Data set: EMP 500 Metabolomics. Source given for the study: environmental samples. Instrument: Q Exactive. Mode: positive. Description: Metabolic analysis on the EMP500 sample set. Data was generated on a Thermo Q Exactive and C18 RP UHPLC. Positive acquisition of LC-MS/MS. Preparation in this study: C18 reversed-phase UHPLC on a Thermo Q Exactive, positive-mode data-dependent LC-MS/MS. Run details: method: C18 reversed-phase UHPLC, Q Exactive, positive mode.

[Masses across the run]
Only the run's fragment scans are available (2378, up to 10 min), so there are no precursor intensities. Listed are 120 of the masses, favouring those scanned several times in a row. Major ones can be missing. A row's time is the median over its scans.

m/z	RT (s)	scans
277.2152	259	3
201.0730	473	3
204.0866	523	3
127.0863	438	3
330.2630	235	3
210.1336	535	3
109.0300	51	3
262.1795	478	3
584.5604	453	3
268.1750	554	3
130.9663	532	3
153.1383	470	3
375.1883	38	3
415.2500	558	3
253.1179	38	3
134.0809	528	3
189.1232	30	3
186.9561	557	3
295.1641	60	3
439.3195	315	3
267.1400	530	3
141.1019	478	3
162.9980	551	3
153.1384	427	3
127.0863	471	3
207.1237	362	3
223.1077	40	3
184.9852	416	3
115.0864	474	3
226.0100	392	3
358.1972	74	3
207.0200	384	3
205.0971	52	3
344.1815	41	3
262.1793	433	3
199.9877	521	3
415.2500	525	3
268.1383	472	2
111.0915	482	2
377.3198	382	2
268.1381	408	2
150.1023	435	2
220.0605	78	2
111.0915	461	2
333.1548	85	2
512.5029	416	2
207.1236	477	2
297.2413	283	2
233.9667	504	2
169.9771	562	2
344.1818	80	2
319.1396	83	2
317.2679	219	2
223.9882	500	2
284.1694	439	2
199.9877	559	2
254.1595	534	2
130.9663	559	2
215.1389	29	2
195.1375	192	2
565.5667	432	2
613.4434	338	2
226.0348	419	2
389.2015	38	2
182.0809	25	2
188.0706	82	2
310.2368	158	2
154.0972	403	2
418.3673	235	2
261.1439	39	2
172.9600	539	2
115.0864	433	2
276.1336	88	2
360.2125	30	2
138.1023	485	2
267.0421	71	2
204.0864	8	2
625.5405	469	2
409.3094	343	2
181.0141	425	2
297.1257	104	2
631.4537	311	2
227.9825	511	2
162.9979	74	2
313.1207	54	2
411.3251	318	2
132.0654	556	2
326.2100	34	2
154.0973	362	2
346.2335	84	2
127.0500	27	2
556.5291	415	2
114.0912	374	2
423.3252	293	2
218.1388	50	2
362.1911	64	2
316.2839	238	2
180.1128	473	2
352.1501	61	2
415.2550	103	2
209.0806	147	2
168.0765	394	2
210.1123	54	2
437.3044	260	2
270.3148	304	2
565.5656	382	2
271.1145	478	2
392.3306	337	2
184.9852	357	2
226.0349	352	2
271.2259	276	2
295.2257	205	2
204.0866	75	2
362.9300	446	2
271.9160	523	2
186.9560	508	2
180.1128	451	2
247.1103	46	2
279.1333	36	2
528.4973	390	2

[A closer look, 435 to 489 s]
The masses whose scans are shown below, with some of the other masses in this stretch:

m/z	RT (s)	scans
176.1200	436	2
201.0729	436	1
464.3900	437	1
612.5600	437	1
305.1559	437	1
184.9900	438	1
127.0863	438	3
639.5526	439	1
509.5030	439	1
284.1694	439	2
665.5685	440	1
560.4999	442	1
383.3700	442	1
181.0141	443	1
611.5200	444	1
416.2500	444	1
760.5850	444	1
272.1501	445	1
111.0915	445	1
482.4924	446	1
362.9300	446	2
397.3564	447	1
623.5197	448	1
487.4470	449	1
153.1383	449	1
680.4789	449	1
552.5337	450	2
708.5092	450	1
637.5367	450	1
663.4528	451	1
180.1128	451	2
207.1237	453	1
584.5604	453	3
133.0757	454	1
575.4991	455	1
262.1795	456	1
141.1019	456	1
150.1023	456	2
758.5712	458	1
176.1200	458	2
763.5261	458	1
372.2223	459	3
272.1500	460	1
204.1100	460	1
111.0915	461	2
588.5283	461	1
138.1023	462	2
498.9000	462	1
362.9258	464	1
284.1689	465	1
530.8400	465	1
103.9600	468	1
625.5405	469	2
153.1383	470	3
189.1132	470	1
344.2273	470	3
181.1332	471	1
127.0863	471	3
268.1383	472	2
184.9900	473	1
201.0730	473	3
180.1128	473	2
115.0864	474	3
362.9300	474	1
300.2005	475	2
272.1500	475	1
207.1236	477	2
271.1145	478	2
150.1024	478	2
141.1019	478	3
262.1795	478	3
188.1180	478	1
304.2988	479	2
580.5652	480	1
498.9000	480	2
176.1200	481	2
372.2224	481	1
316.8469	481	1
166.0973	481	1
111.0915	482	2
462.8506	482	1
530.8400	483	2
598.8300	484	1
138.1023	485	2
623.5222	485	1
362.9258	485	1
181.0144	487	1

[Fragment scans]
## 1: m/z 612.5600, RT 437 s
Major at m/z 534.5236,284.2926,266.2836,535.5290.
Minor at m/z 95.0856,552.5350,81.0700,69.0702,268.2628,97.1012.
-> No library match. No confident formula. Fragments with one fitting formula: 97.1012 C7H13+, 95.0856 C7H11+, 81.0700 C6H9+, 69.0702 C5H9+.

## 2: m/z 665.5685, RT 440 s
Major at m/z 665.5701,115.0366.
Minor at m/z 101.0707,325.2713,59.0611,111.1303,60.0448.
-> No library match. No confident formula. Fragments with one fitting formula: 101.0707 C4H9N2O+, 60.0448 C2H6NO+, 59.0611 C2H7N2+.

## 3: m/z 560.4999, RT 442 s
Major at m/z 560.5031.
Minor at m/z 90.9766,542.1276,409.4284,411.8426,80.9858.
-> The ion is C34H67NNaO3+. Another ion of the same compound would help confirm this.

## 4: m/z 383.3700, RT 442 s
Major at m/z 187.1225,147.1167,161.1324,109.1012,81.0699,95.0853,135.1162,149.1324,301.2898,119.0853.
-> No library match. No confident formula. Fragments with one fitting formula: 161.1324 C12H17+, 149.1324 C11H17+, 147.1167 C11H15+, 135.1162 C10H15+, 119.0853 C9H11+, 109.1012 C8H13+, 95.0853 C7H11+, 81.0699 C6H9+.

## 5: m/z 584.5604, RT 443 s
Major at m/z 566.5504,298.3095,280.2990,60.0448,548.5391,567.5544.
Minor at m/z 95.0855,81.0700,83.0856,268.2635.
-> Ion C36H74NO4+, likely [M+H]+ of C36H73NO4; structure open. Estimated probability 0.98. Class: Sphingolipids.
Annotated peaks:
60.0448: C2H6NO+
81.0700: C6H9+
83.0856: C6H11+
95.0855: C7H11+
268.2635: C17H34NO+
280.2990: C19H38N+
298.3095: C19H40NO+
548.5391: C36H70NO2+ loss of 2 H2O
566.5504: C36H72NO3+ loss of H2O

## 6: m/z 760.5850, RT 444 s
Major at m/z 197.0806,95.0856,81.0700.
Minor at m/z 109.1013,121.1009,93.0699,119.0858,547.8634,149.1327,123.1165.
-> Best ion formula, uncertain: C49H78NO5+. This spectrum alone may not be enough to confirm it. Estimated probability 0.52.
Annotated peaks:
81.0700: C6H9+
93.0699: C7H9+
95.0856: C7H11+
109.1013: C8H13+
119.0858: C9H11+
121.1009: C9H13+
123.1165: C9H15+
149.1327: C11H17+
197.0806: C10H13O4+

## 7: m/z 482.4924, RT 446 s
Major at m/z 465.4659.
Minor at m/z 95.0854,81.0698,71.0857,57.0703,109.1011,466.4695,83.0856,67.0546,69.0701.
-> Ion C31H64NO2+; neutral C31H63NO2, RDBE 1; structure open.
Annotated peaks:
57.0703: C4H9+
67.0546: C5H7+
69.0701: C5H9+
71.0857: C5H11+
81.0698: C6H9+
83.0856: C6H11+
95.0854: C7H11+
109.1011: C8H13+
465.4659: C31H61O2+ loss of NH3

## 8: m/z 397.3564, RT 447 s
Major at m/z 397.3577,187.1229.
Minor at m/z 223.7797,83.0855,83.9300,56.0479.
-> Best ion formula, uncertain: C27H45N2+. Estimated probability 0.89. Class: Azoles.
Ranked candidates for C27H45N2 [M]+:
1-pentadecyl-3-phenyl-2-propan-2-ylimidazol-1-ium, CCCCCCCCCCCCCCC[n+]1ccn(-c2ccccc2)c1C(C)C 0.22
1-pentadecyl-3-phenyl-2-propylimidazol-1-ium, CCCCCCCCCCCCCCC[n+]1ccn(-c2ccccc2)c1CCC 0.08
other 0.70
Annotated peaks:
83.0855: C6H11+
187.1229: C12H15N2+
397.3577: C27H45N2+ (precursor)

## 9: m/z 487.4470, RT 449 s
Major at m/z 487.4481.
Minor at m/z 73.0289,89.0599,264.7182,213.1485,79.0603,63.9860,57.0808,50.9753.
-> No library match. Ranked ion formulas (unconfirmed): C28H59N2O4+ 0.21. Fragments with one fitting formula: 89.0599 C4H9O2+, 73.0289 C3H5O2+.

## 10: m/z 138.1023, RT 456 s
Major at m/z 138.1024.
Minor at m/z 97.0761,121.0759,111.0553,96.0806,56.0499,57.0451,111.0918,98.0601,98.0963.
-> The ion is C7H12N3+. Estimated probability 1.00.
Annotated peaks:
56.0499: C3H6N+ loss of C4H6N2
57.0451: C2H5N2+ loss of C5H7N
96.0806: C6H10N+ loss of CH2N2
97.0761: C5H9N2+ loss of C2H3N
98.0963: C6H12N+ loss of CN2
111.0918: C6H11N2+ loss of HCN
121.0759: C7H9N2+ loss of NH3
138.1024: C7H12N3+ (precursor)

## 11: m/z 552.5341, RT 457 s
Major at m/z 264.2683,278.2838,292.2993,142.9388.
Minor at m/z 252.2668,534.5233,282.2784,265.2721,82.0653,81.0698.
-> Cer 35:1;O2, C35H69NO3, [M+H]+; ceramide by its class-specific fragments.
Annotated peaks:
81.0698: C6H9+
82.0653: C5H8N+
264.2683: C18H34N+
278.2838: C19H36N+
282.2784: C18H36NO+
292.2993: C20H38N+
534.5233: C35H68NO2+ loss of H2O

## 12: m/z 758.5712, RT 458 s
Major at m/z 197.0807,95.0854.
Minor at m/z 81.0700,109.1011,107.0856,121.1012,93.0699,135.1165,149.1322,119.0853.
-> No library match. Ranked ion formulas (unconfirmed): C49H76NO5+ 0.21; C42H81NO8P+ 0.20. Fragments with one fitting formula: 149.1322 C11H17+, 135.1165 C10H15+, 121.1012 C9H13+, 119.0853 C9H11+, 109.1011 C8H13+, 107.0856 C8H11+, 95.0854 C7H11+, 93.0699 C7H9+, 81.0700 C6H9+.

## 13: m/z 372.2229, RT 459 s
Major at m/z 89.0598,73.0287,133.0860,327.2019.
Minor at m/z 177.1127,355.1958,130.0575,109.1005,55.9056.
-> Ion C15H34NO9+, likely [M+NH4]+ of C15H30O9; structure open. Estimated probability 0.99. Class: Carboxylic acids and derivatives.
Ranked candidates for C15H30O9 [M+NH4]+:
O=COCCOCCOCCOCCOCCOCCOCCO (in silico) 0.22
O=C(O)CCOCCOCCOCCOCCOCCOCCO 0.05
other 0.73
Annotated peaks:
73.0287: C3H5O2+
89.0598: C4H9O2+
109.1005: C8H13+
133.0860: C6H13O3+
177.1127: C8H17O4+ loss of C7H17NO5
327.2019: C14H31O8+ loss of CH3NO
355.1958: C15H31O9+ loss of NH3

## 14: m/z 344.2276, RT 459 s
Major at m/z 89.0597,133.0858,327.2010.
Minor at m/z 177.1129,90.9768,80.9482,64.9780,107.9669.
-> C14H30O8, seen as [M+NH4]+; assigned to heptaethylene glycol, OCCOCCOCCOCCOCCOCCOCCO. Estimated probability 0.94. Class: Organooxygen compounds.
Ranked candidates for C14H30O8 [M+NH4]+:
heptaethylene glycol, OCCOCCOCCOCCOCCOCCOCCO 0.94
other 0.06
Annotated peaks:
89.0597: C4H9O2+
133.0858: C6H13O3+
177.1129: C8H17O4+
327.2010: C14H31O8+ loss of NH3

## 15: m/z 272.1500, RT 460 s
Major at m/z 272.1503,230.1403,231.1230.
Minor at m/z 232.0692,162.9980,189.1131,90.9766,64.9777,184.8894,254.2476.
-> The ion is C14H18N5O+. Another ion of the same compound would help confirm this. Estimated probability 0.95.
Annotated peaks:
189.1131: C10H13N4+ loss of C4H5NO
230.1403: C12H16N5+ loss of C2H2O
231.1230: C12H15N4O+ loss of C2H3N
272.1503: C14H18N5O+ (precursor)

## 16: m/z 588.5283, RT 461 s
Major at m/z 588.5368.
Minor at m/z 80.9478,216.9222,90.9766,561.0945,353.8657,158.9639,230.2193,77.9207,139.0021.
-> Reads as inorganic or metal-containing ion. Estimated probability 0.65.

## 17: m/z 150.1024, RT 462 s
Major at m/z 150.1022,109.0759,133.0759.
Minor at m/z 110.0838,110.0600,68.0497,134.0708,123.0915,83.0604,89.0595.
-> The ion is C8H12N3+. Estimated probability 1.00.
Annotated peaks:
68.0497: C4H6N+ loss of C4H6N2
83.0604: C4H7N2+ loss of C4H5N
109.0759: C6H9N2+ loss of C2H3N
123.0915: C7H11N2+ loss of HCN
133.0759: C8H9N2+ loss of NH3
134.0708: C7H8N3+ loss of CH4
150.1022: C8H12N3+ (precursor)

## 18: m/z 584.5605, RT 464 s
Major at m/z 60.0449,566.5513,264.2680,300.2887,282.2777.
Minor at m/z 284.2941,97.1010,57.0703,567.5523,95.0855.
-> Ion C36H74NO4+, likely [M+H]+ of C36H73NO4; structure open. Estimated probability 0.96.
Annotated peaks:
57.0703: C4H9+
60.0449: C2H6NO+
95.0855: C7H11+
97.1010: C7H13+
264.2680: C18H34N+
282.2777: C18H36NO+
284.2941: C18H38NO+
300.2887: C18H38NO2+
566.5513: C36H72NO3+ loss of H2O

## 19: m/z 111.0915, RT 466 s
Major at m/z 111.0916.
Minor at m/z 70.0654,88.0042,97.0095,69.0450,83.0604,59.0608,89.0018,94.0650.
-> The ion is C6H11N2+. Estimated probability 1.00.
Annotated peaks:
59.0608: C2H7N2+ loss of C4H4
69.0450: C3H5N2+ loss of C3H6
70.0654: C4H8N+ loss of C2H3N
83.0604: C4H7N2+ loss of C2H4
94.0650: C6H8N+ loss of NH3
111.0916: C6H11N2+ (precursor)

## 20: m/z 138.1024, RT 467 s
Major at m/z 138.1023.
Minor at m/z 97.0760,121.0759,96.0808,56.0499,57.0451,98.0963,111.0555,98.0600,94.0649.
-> The ion is C7H12N3+. Estimated probability 1.00.
Annotated peaks:
56.0499: C3H6N+ loss of C4H6N2
57.0451: C2H5N2+ loss of C5H7N
94.0649: C6H8N+ loss of CH4N2
96.0808: C6H10N+ loss of CH2N2
97.0760: C5H9N2+ loss of C2H3N
98.0963: C6H12N+ loss of CN2
121.0759: C7H9N2+ loss of NH3
138.1023: C7H12N3+ (precursor)

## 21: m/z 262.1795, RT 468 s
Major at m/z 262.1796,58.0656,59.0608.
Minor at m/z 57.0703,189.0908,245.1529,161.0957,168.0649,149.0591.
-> The ion is C16H24NO2+. Estimated probability 1.00.
Annotated peaks:
57.0703: C4H9+
58.0656: C3H8N+
149.0591: C9H9O2+ loss of C7H15N
161.0957: C11H13O+ loss of C5H11NO
189.0908: C12H13O2+ loss of C4H11N
245.1529: C16H21O2+ loss of NH3
262.1796: C16H24NO2+ (precursor)

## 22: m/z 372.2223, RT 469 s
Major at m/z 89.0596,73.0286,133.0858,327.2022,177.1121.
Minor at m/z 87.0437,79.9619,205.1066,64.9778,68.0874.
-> Ion C15H34NO9+, likely [M+NH4]+ of C15H30O9; structure open. Estimated probability 0.99. Class: Carboxylic acids and derivatives.
Ranked candidates for C15H30O9 [M+NH4]+:
O=COCCOCCOCCOCCOCCOCCOCCO (in silico) 0.22
O=C(O)CCOCCOCCOCCOCCOCCOCCO 0.05
other 0.73
Annotated peaks:
73.0286: C3H5O2+
87.0437: C4H7O2+
89.0596: C4H9O2+
133.0858: C6H13O3+
177.1121: C8H17O4+ loss of C7H17NO5
327.2022: C14H31O8+ loss of CH3NO

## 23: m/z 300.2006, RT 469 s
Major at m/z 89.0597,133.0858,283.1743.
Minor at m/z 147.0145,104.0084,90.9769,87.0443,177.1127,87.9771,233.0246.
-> C12H26O7, seen as [M+NH4]+; assigned to Hexaethylene glycol, OCCOCCOCCOCCOCCOCCO. Estimated probability 0.95. Class: Organooxygen compounds.
Ranked candidates for C12H26O7 [M+NH4]+:
Hexaethylene glycol, OCCOCCOCCOCCOCCOCCO 0.95
other 0.05
Annotated peaks:
87.0443: C4H7O2+
89.0597: C4H9O2+
133.0858: C6H13O3+
283.1743: C12H27O7+ loss of NH3

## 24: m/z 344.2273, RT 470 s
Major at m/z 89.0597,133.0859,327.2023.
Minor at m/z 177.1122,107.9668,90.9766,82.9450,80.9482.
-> C14H30O8, seen as [M+NH4]+; assigned to heptaethylene glycol, OCCOCCOCCOCCOCCOCCOCCO. Estimated probability 0.94. Class: Organooxygen compounds.
Ranked candidates for C14H30O8 [M+NH4]+:
heptaethylene glycol, OCCOCCOCCOCCOCCOCCOCCO 0.94
other 0.06
Annotated peaks:
89.0597: C4H9O2+
133.0859: C6H13O3+
177.1122: C8H17O4+
327.2023: C14H31O8+ loss of NH3

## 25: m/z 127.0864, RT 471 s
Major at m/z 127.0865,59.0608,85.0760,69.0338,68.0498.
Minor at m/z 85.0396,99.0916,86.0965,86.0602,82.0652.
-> Ion C6H11N2O+, likely [M+H]+ of C6H10N2O; structure open. Estimated probability 0.92.
Ranked candidates for C6H10N2O [M+H]+:
2,4-dimethyl-4,5-dihydro-1H-pyrimidin-6-one, CC1=NC(C)CC(=O)N1 0.45
2-methyl-1,4,5,6-tetrahydro-1,3-diazepin-7-one, CC1=NCCCC(=O)N1 0.06
other 0.49
Annotated peaks:
59.0608: C2H7N2+ loss of C4H4O
68.0498: C4H6N+ loss of C2H5NO
69.0338: C4H5O+ loss of C2H6N2
82.0652: C5H8N+ loss of CH3NO
85.0396: C3H5N2O+ loss of C3H6
85.0760: C4H9N2+ loss of C2H2O
86.0602: C4H8NO+ loss of C2H3N
99.0916: C5H11N2+ loss of CO
127.0865: C6H11N2O+ (precursor)

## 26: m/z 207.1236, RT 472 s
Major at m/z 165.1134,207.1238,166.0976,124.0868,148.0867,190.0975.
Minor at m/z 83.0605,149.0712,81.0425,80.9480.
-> The ion is C10H15N4O+. Estimated probability 0.95.
Annotated peaks:
83.0605: C4H7N2+ loss of C6H8N2O
124.0868: C6H10N3+ loss of C4H5NO
148.0867: C8H10N3+ loss of C2H5NO
149.0712: C8H9N2O+ loss of C2H6N2
165.1134: C8H13N4+ loss of C2H2O
166.0976: C8H12N3O+ loss of C2H3N
190.0975: C10H12N3O+ loss of NH3
207.1238: C10H15N4O+ (precursor)

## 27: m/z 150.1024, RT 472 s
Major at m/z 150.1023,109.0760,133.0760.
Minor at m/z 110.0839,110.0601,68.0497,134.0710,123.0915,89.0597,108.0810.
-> The ion is C8H12N3+. Estimated probability 1.00.
Annotated peaks:
68.0497: C4H6N+ loss of C4H6N2
108.0810: C7H10N+ loss of CH2N2
109.0760: C6H9N2+ loss of C2H3N
123.0915: C7H11N2+ loss of HCN
133.0760: C8H9N2+ loss of NH3
134.0710: C7H8N3+ loss of CH4
150.1023: C8H12N3+ (precursor)

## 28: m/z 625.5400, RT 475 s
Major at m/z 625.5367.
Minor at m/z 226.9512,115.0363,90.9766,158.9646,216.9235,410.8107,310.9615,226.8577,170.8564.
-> Reads as inorganic or metal-containing ion. Estimated probability 0.65.

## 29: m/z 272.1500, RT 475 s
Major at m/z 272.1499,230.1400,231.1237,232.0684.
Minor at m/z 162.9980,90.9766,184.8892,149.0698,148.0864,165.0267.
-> The ion is C14H18N5O+. Another ion of the same compound would help confirm this. Estimated probability 0.95.
Annotated peaks:
148.0864: C8H10N3+ loss of C6H8N2O
230.1400: C12H16N5+ loss of C2H2O
231.1237: C12H15N4O+ loss of C2H3N
272.1499: C14H18N5O+ (precursor)

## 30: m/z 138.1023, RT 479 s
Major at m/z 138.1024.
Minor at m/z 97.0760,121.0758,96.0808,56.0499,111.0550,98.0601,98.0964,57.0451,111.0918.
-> The ion is C7H12N3+. Estimated probability 1.00.
Annotated peaks:
56.0499: C3H6N+ loss of C4H6N2
57.0451: C2H5N2+ loss of C5H7N
96.0808: C6H10N+ loss of CH2N2
97.0760: C5H9N2+ loss of C2H3N
98.0964: C6H12N+ loss of CN2
111.0918: C6H11N2+ loss of HCN
121.0758: C7H9N2+ loss of NH3
138.1024: C7H12N3+ (precursor)

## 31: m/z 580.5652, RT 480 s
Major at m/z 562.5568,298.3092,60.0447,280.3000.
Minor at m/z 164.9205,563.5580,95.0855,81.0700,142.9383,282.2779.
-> Tentatively the lipid Cer 37:1;O2 (C37H73NO3, [M+H]+). Estimated probability 0.61.
Annotated peaks:
60.0447: C2H6NO+
81.0700: C6H9+
95.0855: C7H11+
280.3000: C19H38N+
282.2779: C18H36NO+
298.3092: C19H40NO+
562.5568: C37H72NO2+ loss of H2O

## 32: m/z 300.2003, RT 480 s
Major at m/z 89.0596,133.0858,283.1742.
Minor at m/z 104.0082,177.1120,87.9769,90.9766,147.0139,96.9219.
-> C12H26O7, seen as [M+NH4]+; assigned to Hexaethylene glycol, OCCOCCOCCOCCOCCOCCO. Estimated probability 0.96. Class: Organooxygen compounds.
Ranked candidates for C12H26O7 [M+NH4]+:
Hexaethylene glycol, OCCOCCOCCOCCOCCOCCO 0.96
other 0.04
Annotated peaks:
89.0596: C4H9O2+
133.0858: C6H13O3+
283.1742: C12H27O7+ loss of NH3

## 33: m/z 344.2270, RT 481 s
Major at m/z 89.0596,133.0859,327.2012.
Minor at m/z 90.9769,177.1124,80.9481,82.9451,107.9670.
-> C14H30O8, seen as [M+NH4]+; assigned to heptaethylene glycol, OCCOCCOCCOCCOCCOCCOCCO. Estimated probability 0.94. Class: Organooxygen compounds.
Ranked candidates for C14H30O8 [M+NH4]+:
heptaethylene glycol, OCCOCCOCCOCCOCCOCCOCCO 0.94
other 0.06
Annotated peaks:
89.0596: C4H9O2+
133.0859: C6H13O3+
177.1124: C8H17O4+
327.2012: C14H31O8+ loss of NH3

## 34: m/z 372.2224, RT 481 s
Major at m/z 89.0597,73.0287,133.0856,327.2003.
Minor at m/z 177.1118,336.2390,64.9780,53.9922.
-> Ion C15H34NO9+, likely [M+NH4]+ of C15H30O9; structure open. Estimated probability 0.99. Class: Carboxylic acids and derivatives.
Ranked candidates for C15H30O9 [M+NH4]+:
O=COCCOCCOCCOCCOCCOCCOCCO (in silico) 0.22
O=C(O)CCOCCOCCOCCOCCOCCOCCO 0.05
other 0.73
Annotated peaks:
73.0287: C3H5O2+
89.0597: C4H9O2+
133.0856: C6H13O3+
177.1118: C8H17O4+ loss of C7H17NO5
327.2003: C14H31O8+ loss of CH3NO

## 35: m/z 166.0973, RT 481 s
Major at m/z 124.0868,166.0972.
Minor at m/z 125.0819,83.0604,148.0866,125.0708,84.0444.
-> The ion is C8H12N3O+. Estimated probability 0.99.
Annotated peaks:
83.0604: C4H7N2+ loss of C4H5NO
84.0444: C4H6NO+ loss of C4H6N2
124.0868: C6H10N3+ loss of C2H2O
125.0708: C6H9N2O+ loss of C2H3N
148.0866: C8H10N3+ loss of H2O
166.0972: C8H12N3O+ (precursor)

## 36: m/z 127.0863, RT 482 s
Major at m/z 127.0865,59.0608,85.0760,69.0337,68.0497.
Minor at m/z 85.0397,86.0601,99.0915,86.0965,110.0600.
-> Ion C6H11N2O+, likely [M+H]+ of C6H10N2O; structure open. Estimated probability 0.92.
Ranked candidates for C6H10N2O [M+H]+:
2,4-dimethyl-4,5-dihydro-1H-pyrimidin-6-one, CC1=NC(C)CC(=O)N1 0.45
2-methyl-1,4,5,6-tetrahydro-1,3-diazepin-7-one, CC1=NCCCC(=O)N1 0.06
other 0.49
Annotated peaks:
59.0608: C2H7N2+ loss of C4H4O
68.0497: C4H6N+ loss of C2H5NO
69.0337: C4H5O+ loss of C2H6N2
85.0397: C3H5N2O+ loss of C3H6
85.0760: C4H9N2+ loss of C2H2O
86.0601: C4H8NO+ loss of C2H3N
99.0915: C5H11N2+ loss of CO
110.0600: C6H8NO+ loss of NH3
127.0865: C6H11N2O+ (precursor)

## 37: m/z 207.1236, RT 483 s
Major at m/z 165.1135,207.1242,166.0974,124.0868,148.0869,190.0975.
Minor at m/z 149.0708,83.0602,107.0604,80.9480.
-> The ion is C10H15N4O+. Estimated probability 1.00.
Annotated peaks:
83.0602: C4H7N2+ loss of C6H8N2O
107.0604: C6H7N2+ loss of C4H8N2O
124.0868: C6H10N3+ loss of C4H5NO
148.0869: C8H10N3+ loss of C2H5NO
149.0708: C8H9N2O+ loss of C2H6N2
165.1135: C8H13N4+ loss of C2H2O
166.0974: C8H12N3O+ loss of C2H3N
190.0975: C10H12N3O+ loss of NH3
207.1242: C10H15N4O+ (precursor)

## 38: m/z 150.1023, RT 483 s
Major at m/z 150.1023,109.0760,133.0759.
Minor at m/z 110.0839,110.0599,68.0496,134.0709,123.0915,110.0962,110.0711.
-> The ion is C8H12N3+. Estimated probability 1.00.
Annotated peaks:
68.0496: C4H6N+ loss of C4H6N2
109.0760: C6H9N2+ loss of C2H3N
110.0711: C5H8N3+ loss of C3H4
110.0962: C7H12N+ loss of CN2
123.0915: C7H11N2+ loss of HCN
133.0759: C8H9N2+ loss of NH3
134.0709: C7H8N3+ loss of CH4
150.1023: C8H12N3+ (precursor)

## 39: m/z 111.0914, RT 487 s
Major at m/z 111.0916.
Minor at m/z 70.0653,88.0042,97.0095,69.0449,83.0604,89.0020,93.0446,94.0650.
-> The ion is C6H11N2+. Estimated probability 1.00.
Annotated peaks:
69.0449: C3H5N2+ loss of C3H6
70.0653: C4H8N+ loss of C2H3N
83.0604: C4H7N2+ loss of C2H4
94.0650: C6H8N+ loss of NH3
111.0916: C6H11N2+ (precursor)

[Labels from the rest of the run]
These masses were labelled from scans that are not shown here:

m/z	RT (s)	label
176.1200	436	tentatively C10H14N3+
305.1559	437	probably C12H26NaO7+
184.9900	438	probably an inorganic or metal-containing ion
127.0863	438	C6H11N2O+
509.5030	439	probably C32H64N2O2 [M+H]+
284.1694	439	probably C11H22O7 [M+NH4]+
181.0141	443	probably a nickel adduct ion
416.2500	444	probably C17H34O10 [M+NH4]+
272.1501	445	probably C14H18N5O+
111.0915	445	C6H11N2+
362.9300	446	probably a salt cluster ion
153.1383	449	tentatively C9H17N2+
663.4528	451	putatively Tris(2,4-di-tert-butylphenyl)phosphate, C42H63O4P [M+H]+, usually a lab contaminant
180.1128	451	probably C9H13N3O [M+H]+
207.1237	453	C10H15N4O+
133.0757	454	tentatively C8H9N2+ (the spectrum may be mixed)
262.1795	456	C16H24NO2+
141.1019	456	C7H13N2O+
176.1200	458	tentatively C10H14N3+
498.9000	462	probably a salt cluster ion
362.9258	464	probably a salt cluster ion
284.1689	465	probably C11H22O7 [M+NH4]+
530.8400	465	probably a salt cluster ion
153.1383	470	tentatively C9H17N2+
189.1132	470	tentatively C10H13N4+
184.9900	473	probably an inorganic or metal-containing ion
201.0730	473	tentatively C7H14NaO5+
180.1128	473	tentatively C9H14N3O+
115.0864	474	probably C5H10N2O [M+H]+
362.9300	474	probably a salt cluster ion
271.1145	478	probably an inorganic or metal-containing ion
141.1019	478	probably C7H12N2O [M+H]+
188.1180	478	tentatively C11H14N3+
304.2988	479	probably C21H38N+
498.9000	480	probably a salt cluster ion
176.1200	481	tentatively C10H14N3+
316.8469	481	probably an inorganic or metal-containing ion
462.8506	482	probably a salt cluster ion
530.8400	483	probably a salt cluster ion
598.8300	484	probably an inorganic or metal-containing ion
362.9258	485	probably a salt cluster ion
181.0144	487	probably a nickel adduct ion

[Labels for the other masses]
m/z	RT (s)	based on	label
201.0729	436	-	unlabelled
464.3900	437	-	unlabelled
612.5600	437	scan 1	unlabelled
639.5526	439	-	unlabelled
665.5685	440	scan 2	unlabelled
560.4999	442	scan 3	probably C34H67NNaO3+
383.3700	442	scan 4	unlabelled
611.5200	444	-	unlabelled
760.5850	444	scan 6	tentatively C49H78NO5+
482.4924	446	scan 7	C31H64NO2+
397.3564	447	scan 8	tentatively C27H45N2+
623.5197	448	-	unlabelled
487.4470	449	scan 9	unlabelled
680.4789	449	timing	probably [M+NH4]+ of the molecule that gives 663.4528 (putatively Tris(2,4-di-tert-butylphenyl)phosphate), usually a lab contaminant
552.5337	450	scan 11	Cer 35:1;O2, C35H69NO3 [M+H]+
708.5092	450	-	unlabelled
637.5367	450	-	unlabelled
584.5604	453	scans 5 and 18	probably C36H73NO4 [M+H]+
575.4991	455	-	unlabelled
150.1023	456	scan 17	C8H12N3+
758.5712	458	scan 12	unlabelled
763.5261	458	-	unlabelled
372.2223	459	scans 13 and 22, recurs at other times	probably C15H30O9 [M+NH4]+ (perhaps background, or a peak's tail)
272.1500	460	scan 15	probably C14H18N5O+
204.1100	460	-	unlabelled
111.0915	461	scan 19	C6H11N2+
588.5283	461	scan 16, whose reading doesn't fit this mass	unlabelled
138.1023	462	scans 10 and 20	C7H12N3+
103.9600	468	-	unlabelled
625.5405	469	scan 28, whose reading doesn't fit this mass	unlabelled
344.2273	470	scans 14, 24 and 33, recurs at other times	heptaethylene glycol, C14H30O8 [M+NH4]+, usually a lab contaminant (perhaps background, or a peak's tail)
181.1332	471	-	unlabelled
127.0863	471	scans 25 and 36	probably C6H10N2O [M+H]+
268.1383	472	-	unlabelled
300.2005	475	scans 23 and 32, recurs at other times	Hexaethylene glycol, C12H26O7 [M+NH4]+, usually a lab contaminant (perhaps background, or a peak's tail)
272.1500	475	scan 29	probably C14H18N5O+
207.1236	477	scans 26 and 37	C10H15N4O+
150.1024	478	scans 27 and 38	C8H12N3+
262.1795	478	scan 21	C16H24NO2+
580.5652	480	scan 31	tentatively Cer 37:1;O2, C37H73NO3 [M+H]+
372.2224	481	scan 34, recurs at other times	probably C15H30O9 [M+NH4]+ (perhaps background, or a peak's tail)
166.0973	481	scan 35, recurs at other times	C8H12N3O+ (perhaps background, or a peak's tail)
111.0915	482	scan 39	C6H11N2+
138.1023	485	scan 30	C7H12N3+
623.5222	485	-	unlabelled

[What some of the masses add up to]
- At 451 s, 2 masses probably come from one molecule, putatively Tris(2,4-di-tert-butylphenyl)phosphate (C42H63O4P), usually a lab contaminant: 663.4528 [M+H]+ and 680.4789 [M+NH4]+.